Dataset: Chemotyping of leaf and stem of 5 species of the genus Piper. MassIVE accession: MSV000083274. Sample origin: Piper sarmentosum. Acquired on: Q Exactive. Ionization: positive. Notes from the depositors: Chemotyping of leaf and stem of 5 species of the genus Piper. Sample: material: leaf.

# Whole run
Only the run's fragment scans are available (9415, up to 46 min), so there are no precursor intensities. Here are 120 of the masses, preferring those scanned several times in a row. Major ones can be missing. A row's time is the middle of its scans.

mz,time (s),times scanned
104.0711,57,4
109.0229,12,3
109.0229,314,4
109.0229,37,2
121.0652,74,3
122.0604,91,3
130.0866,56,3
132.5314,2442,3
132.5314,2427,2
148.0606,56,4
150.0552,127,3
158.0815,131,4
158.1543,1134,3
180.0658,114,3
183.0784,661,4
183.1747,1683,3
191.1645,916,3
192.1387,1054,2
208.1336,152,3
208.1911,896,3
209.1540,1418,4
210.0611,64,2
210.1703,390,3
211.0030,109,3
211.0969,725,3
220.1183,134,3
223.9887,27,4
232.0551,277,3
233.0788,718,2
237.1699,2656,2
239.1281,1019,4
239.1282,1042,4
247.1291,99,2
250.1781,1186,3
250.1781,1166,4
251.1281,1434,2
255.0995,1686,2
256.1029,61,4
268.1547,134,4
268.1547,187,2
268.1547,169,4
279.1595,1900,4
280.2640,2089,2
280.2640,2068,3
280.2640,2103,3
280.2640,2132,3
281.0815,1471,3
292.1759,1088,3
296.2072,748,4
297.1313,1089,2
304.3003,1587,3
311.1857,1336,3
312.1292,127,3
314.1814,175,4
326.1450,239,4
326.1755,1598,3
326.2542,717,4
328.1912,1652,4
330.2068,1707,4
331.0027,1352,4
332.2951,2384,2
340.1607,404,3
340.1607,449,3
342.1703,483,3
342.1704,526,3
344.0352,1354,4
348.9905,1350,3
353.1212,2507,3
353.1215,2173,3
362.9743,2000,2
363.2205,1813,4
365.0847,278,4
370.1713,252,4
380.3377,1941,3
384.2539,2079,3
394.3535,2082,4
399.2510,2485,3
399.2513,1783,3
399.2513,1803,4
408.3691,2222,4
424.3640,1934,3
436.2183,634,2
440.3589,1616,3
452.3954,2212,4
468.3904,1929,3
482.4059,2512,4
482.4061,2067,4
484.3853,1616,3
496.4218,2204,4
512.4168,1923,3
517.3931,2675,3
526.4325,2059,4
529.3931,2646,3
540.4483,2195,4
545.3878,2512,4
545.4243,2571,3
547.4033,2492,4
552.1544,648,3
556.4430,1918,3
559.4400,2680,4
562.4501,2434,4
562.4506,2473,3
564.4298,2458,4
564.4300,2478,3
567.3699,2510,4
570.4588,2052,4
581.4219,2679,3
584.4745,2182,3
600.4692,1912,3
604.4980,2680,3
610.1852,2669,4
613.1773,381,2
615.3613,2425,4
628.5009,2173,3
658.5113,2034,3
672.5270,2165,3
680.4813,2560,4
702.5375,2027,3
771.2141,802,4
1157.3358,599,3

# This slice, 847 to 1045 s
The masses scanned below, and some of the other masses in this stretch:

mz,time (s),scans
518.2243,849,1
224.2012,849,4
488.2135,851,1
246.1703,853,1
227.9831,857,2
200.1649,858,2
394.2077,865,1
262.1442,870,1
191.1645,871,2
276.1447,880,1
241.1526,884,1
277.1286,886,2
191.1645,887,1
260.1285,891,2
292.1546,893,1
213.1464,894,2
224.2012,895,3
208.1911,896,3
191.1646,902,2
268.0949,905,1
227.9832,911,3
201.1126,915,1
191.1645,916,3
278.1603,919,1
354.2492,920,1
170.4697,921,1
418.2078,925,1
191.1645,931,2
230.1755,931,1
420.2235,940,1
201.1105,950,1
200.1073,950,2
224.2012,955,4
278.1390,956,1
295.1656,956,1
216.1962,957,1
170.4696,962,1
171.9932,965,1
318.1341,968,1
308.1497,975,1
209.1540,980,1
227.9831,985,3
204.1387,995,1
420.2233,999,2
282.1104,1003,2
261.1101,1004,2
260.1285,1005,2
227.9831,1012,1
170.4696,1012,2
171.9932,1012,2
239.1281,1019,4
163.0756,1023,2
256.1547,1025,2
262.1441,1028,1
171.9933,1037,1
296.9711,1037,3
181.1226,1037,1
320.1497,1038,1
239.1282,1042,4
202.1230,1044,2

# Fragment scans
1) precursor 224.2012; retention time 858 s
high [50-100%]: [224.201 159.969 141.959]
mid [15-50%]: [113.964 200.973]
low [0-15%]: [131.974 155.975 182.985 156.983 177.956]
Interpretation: Composition C14H26NO+; not identified further. Much of the strong signal is not assigned to this ion.

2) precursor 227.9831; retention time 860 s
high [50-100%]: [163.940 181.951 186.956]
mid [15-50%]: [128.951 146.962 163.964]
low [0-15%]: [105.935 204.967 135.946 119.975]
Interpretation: Reads as inorganic or metal-containing ion. Estimated probability 0.80.

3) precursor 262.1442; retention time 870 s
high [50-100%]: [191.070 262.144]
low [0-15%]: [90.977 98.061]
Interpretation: Composition C15H20NO3+; not identified further. Estimated probability 1.00.
Fragment ions: m/z 98.061 C5H8NO+; m/z 191.070 C11H11O3+; m/z 262.144 C15H20NO3+ precursor

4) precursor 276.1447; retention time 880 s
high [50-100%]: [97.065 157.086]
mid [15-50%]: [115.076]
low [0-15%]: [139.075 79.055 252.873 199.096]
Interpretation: Likely formula C12H18O6 ([M+NH4]+, ion C12H22NO6+). Estimated probability 0.97.
Fragment ions: m/z 79.055 C6H7+; m/z 97.065 C6H9O+; m/z 115.076 C6H11O2+; m/z 139.075 C8H11O2+; m/z 157.086 C8H13O3+

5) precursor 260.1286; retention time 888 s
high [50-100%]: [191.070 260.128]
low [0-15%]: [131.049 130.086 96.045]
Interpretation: Composition C15H18NO3+; not identified further. Estimated probability 1.00. Likely class: Cinnamic acids and derivatives.
Fragment ions: m/z 96.045 C5H6NO+; m/z 130.086 C6H12NO2+; m/z 131.049 C9H7O+; m/z 191.070 C11H11O3+; m/z 260.128 C15H18NO3+ precursor

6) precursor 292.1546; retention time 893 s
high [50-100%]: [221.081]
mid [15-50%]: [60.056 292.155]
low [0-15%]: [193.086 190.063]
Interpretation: Composition C16H22NO4+; not identified further. Estimated probability 1.00. Likely class: Cinnamic acids and derivatives.
Fragment ions: m/z 221.081 C12H13O4+; m/z 292.155 C16H22NO4+ precursor

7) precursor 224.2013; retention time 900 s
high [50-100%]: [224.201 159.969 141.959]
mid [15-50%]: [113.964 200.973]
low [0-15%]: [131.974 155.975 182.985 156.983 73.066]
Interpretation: Composition C14H26NO+; not identified further. Much of the strong signal is not assigned to this ion.

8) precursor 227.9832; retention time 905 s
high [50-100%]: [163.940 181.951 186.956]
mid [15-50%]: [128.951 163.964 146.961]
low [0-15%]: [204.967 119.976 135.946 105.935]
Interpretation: Reads as inorganic or metal-containing ion. Estimated probability 0.80.

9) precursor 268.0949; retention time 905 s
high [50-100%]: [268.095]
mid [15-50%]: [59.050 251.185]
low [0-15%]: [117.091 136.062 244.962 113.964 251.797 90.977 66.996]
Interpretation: Ion formula probably C14H15NNaO3+. This ion alone may not settle the call. Estimated probability 0.54.
Fragment ions: m/z 59.050 C3H7O+; m/z 268.095 C14H15NNaO3+ precursor

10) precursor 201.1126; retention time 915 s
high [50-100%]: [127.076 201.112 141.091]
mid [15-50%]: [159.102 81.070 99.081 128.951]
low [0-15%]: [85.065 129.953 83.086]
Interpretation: Composition C10H17O4+; not identified further. Estimated probability 0.99.
Fragment ions: m/z 81.070 C6H9+; m/z 83.086 C6H11+; m/z 85.065 C5H9O+; m/z 99.081 C6H11O+; m/z 127.076 C7H11O2+; m/z 141.091 C8H13O2+; m/z 159.102 C8H15O3+; m/z 201.112 C10H17O4+ precursor

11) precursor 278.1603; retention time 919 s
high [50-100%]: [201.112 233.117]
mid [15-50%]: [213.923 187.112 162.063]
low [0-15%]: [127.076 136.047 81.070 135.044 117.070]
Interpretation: Composition C12H24NO6+; not identified further. This scan alone may not settle the call. Much of the strong signal is not assigned to this ion.

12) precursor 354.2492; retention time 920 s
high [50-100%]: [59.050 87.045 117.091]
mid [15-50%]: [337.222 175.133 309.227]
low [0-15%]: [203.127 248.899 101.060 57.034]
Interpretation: Likely formula C16H32O7 ([M+NH4]+, ion C16H36NO7+). Estimated probability 0.98.
Fragment ions: m/z 57.034 C3H5O+; m/z 59.050 C3H7O+; m/z 87.045 C4H7O2+; m/z 101.060 C5H9O2+; m/z 117.091 C6H13O2+; m/z 175.133 C9H19O3+; m/z 309.227 C15H33O6+; m/z 337.222 C16H33O7+
Chance of each structure for C16H32O7 [M+NH4]+: CC(O)COC(C)COC(C)COC(C)COC(C)COC=O (in silico) 11%; CC(COC(C)COC(C)COC(C)COC(C)CO)OC=O (in silico) 5%; none of these 84%

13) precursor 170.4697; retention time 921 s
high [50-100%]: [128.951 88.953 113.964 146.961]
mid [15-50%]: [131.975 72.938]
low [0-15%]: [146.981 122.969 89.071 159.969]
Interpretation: Reads as inorganic or metal-containing ion. Estimated probability 0.80.

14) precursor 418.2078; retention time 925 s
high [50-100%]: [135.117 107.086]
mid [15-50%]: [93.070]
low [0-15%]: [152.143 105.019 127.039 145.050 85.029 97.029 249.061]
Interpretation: Likely formula C19H28O9 ([M+NH4]+, ion C19H32NO9+). Estimated probability 0.97.
Fragment ions: m/z 85.029 C4H5O2+; m/z 93.070 C7H9+; m/z 105.019 C3H5O4+; m/z 107.086 C8H11+; m/z 127.039 C6H7O3+; m/z 135.117 C10H15+; m/z 145.050 C6H9O4+; m/z 152.143 C10H18N+

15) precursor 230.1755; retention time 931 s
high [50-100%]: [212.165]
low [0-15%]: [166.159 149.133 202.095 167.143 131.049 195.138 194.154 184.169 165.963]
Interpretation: Likely formula C12H23NO3 ([M+H]+, ion C12H24NO3+). Estimated probability 0.96.
Fragment ions: m/z 149.133 C11H17+; m/z 166.159 C11H20N+; m/z 167.143 C11H19O+; m/z 184.169 C11H22NO+; m/z 194.154 C12H20NO+; m/z 195.138 C12H19O2+; m/z 212.165 C12H22NO2+
Chance of each structure for C12H23NO3 [M+H]+: 12-amino-12-oxododecanoic acid, NC(=O)CCCCCCCCCCC(=O)O (in silico) 21%; none of these 79%

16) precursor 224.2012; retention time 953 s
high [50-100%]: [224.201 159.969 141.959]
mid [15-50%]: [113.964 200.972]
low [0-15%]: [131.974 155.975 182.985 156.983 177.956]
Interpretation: Composition C14H26NO+; not identified further. Much of the strong signal is not assigned to this ion.

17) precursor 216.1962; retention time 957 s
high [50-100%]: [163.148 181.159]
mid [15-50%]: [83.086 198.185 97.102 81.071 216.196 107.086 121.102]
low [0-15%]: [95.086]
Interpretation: Composition C12H26NO2+; not identified further. Estimated probability 1.00.
Fragment ions: m/z 81.071 C6H9+; m/z 83.086 C6H11+; m/z 95.086 C7H11+; m/z 97.102 C7H13+; m/z 107.086 C8H11+; m/z 121.102 C9H13+; m/z 163.148 C12H19+; m/z 181.159 C12H21O+; m/z 198.185 C12H24NO+; m/z 216.196 C12H26NO2+ precursor

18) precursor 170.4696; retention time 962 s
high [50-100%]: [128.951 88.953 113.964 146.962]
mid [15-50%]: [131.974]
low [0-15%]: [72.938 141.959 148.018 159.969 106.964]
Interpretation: Reads as inorganic or metal-containing ion. Estimated probability 0.80.

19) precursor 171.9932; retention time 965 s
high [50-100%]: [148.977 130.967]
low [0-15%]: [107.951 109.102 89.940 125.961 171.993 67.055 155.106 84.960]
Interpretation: Reads as inorganic or metal-containing ion. Estimated probability 0.80.

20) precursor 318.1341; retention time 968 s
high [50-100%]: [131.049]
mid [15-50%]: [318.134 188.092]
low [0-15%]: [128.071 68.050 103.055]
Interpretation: Likely formula C17H19NO5 ([M+H]+, ion C17H20NO5+). Estimated probability 0.79.
Fragment ions: m/z 128.071 C6H10NO2+; m/z 131.049 C9H7O+; m/z 188.092 C8H14NO4+; m/z 318.134 C17H20NO5+ precursor
Chance of each structure for C17H19NO5 [M+H]+: CC(=O)OC1CN(C(=O)C=Cc2ccccc2)CC1OC(C)=O 43%; COC(=O)C1CC(OC(C)=O)CN1C(=O)C=Cc1ccccc1 12%; none of these 45%

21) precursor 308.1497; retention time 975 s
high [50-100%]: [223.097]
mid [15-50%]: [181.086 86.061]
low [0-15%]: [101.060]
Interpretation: Likely formula C16H21NO5 ([M+H]+, ion C16H22NO5+). Estimated probability 0.91.
Fragment ions: m/z 86.061 C4H8NO+; m/z 101.060 C5H9O2+; m/z 181.086 C10H13O3+; m/z 223.097 C12H15O4+
Chance of each structure: COc1cc(CCC(=O)N2CCCC2=O)cc(OC)c1OC as [M+H]+ (in silico) 18%; 4-[3-(3,4,5-trimethoxyphenyl)propanoylamino]butanoic acid, COc1cc(CCC(=O)NCCCC(=O)O)cc(OC)c1OC as [M+H-H2O]+ 6%; none of these 76%

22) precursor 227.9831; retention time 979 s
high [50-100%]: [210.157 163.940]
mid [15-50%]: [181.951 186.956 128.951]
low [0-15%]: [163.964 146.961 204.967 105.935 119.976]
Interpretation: Reads as inorganic or metal-containing ion. Estimated probability 0.65.

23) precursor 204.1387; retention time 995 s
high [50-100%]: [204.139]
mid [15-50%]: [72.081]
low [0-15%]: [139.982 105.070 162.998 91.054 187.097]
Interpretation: Composition C13H18NO+; not identified further. Estimated probability 1.00.
Fragment ions: m/z 72.081 C4H10N+; m/z 105.070 C8H9+; m/z 204.139 C13H18NO+ precursor
Chance of each structure for C13H17NO [M+H]+: 3-phenyl-1-(pyrrolidin-1-yl)propan-1-one, O=C(CCc1ccccc1)N1CCCC1 46%; none of these 54%

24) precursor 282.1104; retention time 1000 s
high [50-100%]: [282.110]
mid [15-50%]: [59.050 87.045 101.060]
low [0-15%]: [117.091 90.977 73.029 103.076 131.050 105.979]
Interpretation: Composition C15H17NNaO3+; not identified further. This ion alone may not settle the call. Estimated probability 0.97.
Fragment ions: m/z 59.050 C3H7O+; m/z 73.029 C3H5O2+; m/z 87.045 C4H7O2+; m/z 101.060 C5H9O2+; m/z 103.076 C5H11O2+; m/z 117.091 C6H13O2+; m/z 131.050 C9H7O+; m/z 282.110 C15H17NNaO3+ precursor

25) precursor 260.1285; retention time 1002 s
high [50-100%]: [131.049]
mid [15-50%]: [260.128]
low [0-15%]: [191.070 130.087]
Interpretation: Composition C15H18NO3+; not identified further. Estimated probability 0.99.
Fragment ions: m/z 130.087 C6H12NO2+; m/z 131.049 C9H7O+; m/z 191.070 C11H11O3+; m/z 260.128 C15H18NO3+ precursor

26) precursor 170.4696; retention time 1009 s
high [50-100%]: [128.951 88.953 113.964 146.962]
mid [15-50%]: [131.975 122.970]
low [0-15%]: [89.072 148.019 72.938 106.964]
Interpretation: Reads as inorganic or metal-containing ion. Estimated probability 0.80.

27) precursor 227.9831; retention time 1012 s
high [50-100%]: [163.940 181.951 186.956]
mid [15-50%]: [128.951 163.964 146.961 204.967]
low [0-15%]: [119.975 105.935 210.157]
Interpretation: Reads as inorganic or metal-containing ion. Estimated probability 0.80.

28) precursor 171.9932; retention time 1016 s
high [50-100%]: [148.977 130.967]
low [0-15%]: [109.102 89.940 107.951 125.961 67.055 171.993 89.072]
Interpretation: Reads as inorganic or metal-containing ion. Estimated probability 0.80.

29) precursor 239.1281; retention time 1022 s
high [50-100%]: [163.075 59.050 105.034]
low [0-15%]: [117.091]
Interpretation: Likely formula C13H18O4 ([M+H]+, ion C13H19O4+). Estimated probability 0.98.
Fragment ions: m/z 59.050 C3H7O+; m/z 105.034 C7H5O+; m/z 117.091 C6H13O2+; m/z 163.075 C10H11O2+
Chance of each structure for C13H18O4 [M+H]+: 2-[2-(2-methoxyethoxy)ethoxy]-1-phenylethanone, COCCOCCOCC(=O)c1ccccc1 14%; 1-(2-hydroxypropoxy)propan-2-yl benzoate, CC(O)COCC(C)OC(=O)c1ccccc1 9%; none of these 77%

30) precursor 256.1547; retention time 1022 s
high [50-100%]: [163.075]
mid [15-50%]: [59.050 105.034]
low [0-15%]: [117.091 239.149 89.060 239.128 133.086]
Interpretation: Likely formula C13H18O4 ([M+NH4]+, ion C13H22NO4+). Estimated probability 0.97.
Fragment ions: m/z 59.050 C3H7O+; m/z 89.060 C4H9O2+; m/z 105.034 C7H5O+; m/z 117.091 C6H13O2+; m/z 133.086 C6H13O3+; m/z 163.075 C10H11O2+; m/z 239.128 C13H19O4+
Chance of each structure for C13H18O4 [M+NH4]+: 1-(2-hydroxypropoxy)propan-2-yl benzoate, CC(O)COCC(C)OC(=O)c1ccccc1 13%; 1-(1-hydroxypropan-2-yloxy)propan-2-yl benzoate, CC(CO)OCC(C)OC(=O)c1ccccc1 10%; 2-(2-hydroxypropoxy)propyl benzoate, CC(O)COC(C)COC(=O)c1ccccc1 4%; 2-(1-hydroxypropan-2-yloxy)propyl benzoate, CC(CO)OC(C)COC(=O)c1ccccc1 3%; none of these 70%

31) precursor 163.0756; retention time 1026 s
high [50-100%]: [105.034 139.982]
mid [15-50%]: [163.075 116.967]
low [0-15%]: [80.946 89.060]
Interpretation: Composition C10H11O2+; not identified further. Possibly formed in the source. Estimated probability 1.00.
Fragment ions: m/z 105.034 C7H5O+; m/z 163.075 C10H11O2+ precursor

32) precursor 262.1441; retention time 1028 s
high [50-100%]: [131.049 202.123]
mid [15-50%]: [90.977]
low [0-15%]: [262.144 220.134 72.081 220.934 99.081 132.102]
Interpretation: Composition C15H20NO3+; not identified further. Estimated probability 0.99.
Fragment ions: m/z 72.081 C4H10N+; m/z 131.049 C9H7O+; m/z 202.123 C13H16NO+; m/z 220.134 C13H18NO2+; m/z 262.144 C15H20NO3+ precursor
Chance of each structure for C15H19NO3 [M+H]+: CC(=O)OCCCCNC(=O)C=Cc1ccccc1 (in silico) 18%; COC(=O)C(NC(=O)C=Cc1ccccc1)C(C)C 9%; 2-[[(E)-3-phenylprop-2-enoyl]amino]butyl acetate, CCC(COC(C)=O)NC(=O)C=Cc1ccccc1 4%; none of these 69%

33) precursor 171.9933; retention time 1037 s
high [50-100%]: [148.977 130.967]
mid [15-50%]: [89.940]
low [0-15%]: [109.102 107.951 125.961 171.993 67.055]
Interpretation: Reads as inorganic or metal-containing ion. Estimated probability 0.80.

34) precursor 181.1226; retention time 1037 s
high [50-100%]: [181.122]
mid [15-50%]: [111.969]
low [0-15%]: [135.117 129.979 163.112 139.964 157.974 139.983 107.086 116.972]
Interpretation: Composition C11H17O2+; not identified further.

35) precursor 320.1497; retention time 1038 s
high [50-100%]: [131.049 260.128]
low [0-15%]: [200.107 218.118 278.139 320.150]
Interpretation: Tentatively CC(=O)OCCC(CNC(=O)C=Cc1ccccc1)OC(C)=O (C17H21NO5, [M+H]+). Estimated probability 0.61.
Fragment ions: m/z 131.049 C9H7O+; m/z 200.107 C13H14NO+; m/z 218.118 C13H16NO2+; m/z 260.128 C15H18NO3+; m/z 278.139 C15H20NO4+; m/z 320.150 C17H22NO5+ precursor
Chance of each structure for C17H21NO5 [M+H]+: CC(=O)OCCC(CNC(=O)C=Cc1ccccc1)OC(C)=O 61%; none of these 39%

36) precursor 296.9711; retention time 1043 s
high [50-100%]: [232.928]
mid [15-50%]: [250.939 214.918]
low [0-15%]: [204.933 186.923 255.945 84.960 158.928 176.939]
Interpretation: Reads as inorganic or metal-containing ion. Estimated probability 0.80.

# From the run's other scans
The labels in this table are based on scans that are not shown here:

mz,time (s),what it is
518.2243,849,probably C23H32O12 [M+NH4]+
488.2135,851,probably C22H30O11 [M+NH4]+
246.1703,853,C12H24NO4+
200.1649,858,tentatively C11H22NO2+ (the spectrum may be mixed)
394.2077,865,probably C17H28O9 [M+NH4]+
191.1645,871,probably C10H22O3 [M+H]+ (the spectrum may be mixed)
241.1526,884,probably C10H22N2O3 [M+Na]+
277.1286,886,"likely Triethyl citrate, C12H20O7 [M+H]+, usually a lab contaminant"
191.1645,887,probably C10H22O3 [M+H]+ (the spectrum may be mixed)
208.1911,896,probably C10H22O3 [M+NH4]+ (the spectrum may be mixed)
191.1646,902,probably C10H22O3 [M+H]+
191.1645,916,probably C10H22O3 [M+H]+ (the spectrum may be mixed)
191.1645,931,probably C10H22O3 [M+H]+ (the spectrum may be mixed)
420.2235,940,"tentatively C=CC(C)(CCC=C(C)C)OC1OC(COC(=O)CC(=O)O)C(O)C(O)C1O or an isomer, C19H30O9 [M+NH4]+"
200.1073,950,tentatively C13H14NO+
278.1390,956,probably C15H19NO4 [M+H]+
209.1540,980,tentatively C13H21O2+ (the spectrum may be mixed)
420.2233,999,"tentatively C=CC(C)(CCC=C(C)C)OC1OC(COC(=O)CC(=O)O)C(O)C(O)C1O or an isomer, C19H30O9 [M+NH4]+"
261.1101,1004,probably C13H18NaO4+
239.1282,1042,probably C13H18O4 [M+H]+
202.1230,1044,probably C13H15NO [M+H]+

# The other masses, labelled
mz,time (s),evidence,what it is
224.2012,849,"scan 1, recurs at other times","probably C14H26NO+ (the spectrum may be mixed) (perhaps background, or a peak's tail)"
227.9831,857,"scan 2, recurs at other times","probably an inorganic or metal-containing ion (perhaps background, or a peak's tail)"
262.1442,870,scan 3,C15H20NO3+
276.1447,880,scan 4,probably C12H18O6 [M+NH4]+
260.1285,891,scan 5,C15H18NO3+
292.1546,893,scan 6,C16H22NO4+
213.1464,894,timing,probably [M+Na]+ of the molecule that gives 208.1911 (C10H22O3)
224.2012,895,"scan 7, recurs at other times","probably C14H26NO+ (the spectrum may be mixed) (perhaps background, or a peak's tail)"
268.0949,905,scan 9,tentatively C14H15NNaO3+
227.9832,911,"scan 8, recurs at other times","probably an inorganic or metal-containing ion (perhaps background, or a peak's tail)"
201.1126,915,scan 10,C10H17O4+
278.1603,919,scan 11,probably C12H24NO6+ (the spectrum may be mixed)
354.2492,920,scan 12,probably C16H32O7 [M+NH4]+
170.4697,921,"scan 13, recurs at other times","probably an inorganic or metal-containing ion (perhaps background, or a peak's tail)"
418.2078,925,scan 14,probably C19H28O9 [M+NH4]+
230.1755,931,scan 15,probably C12H23NO3 [M+H]+
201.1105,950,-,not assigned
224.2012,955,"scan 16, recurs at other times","probably C14H26NO+ (the spectrum may be mixed) (perhaps background, or a peak's tail)"
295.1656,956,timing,probably [M+NH4]+ of the molecule that gives 278.1390 (C15H19NO4)
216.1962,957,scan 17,C12H26NO2+
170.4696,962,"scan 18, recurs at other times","probably an inorganic or metal-containing ion (perhaps background, or a peak's tail)"
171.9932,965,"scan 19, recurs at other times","probably an inorganic or metal-containing ion (perhaps background, or a peak's tail)"
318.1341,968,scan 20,probably C17H19NO5 [M+H]+
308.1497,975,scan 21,probably C16H21NO5 [M+H]+
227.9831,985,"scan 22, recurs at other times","probably an inorganic or metal-containing ion (perhaps background, or a peak's tail)"
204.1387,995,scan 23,C13H18NO+
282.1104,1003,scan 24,probably C15H17NNaO3+
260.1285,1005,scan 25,C15H18NO3+
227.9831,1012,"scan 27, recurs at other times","probably an inorganic or metal-containing ion (perhaps background, or a peak's tail)"
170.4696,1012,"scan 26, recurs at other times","probably an inorganic or metal-containing ion (perhaps background, or a peak's tail)"
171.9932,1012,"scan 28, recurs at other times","probably an inorganic or metal-containing ion (perhaps background, or a peak's tail)"
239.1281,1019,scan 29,probably C13H18O4 [M+H]+
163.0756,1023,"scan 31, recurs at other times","C10H11O2+ (perhaps background, or a peak's tail)"
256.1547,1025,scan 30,probably C13H18O4 [M+NH4]+
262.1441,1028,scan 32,C15H20NO3+
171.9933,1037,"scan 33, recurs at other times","probably an inorganic or metal-containing ion (perhaps background, or a peak's tail)"
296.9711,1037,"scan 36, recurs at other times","probably an inorganic or metal-containing ion (perhaps background, or a peak's tail)"
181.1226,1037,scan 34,probably C11H17O2+
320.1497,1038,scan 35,"tentatively CC(=O)OCCC(CNC(=O)C=Cc1ccccc1)OC(C)=O, C17H21NO5 [M+H]+"

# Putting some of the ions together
- At 896 s, 2 masses probably come from one molecule, C10H22O3: 208.1911 [M+NH4]+ and 213.1464 [M+Na]+.
- At 956 s, 2 masses probably come from one molecule, C15H19NO4: 278.1390 [M+H]+ and 295.1656 [M+NH4]+.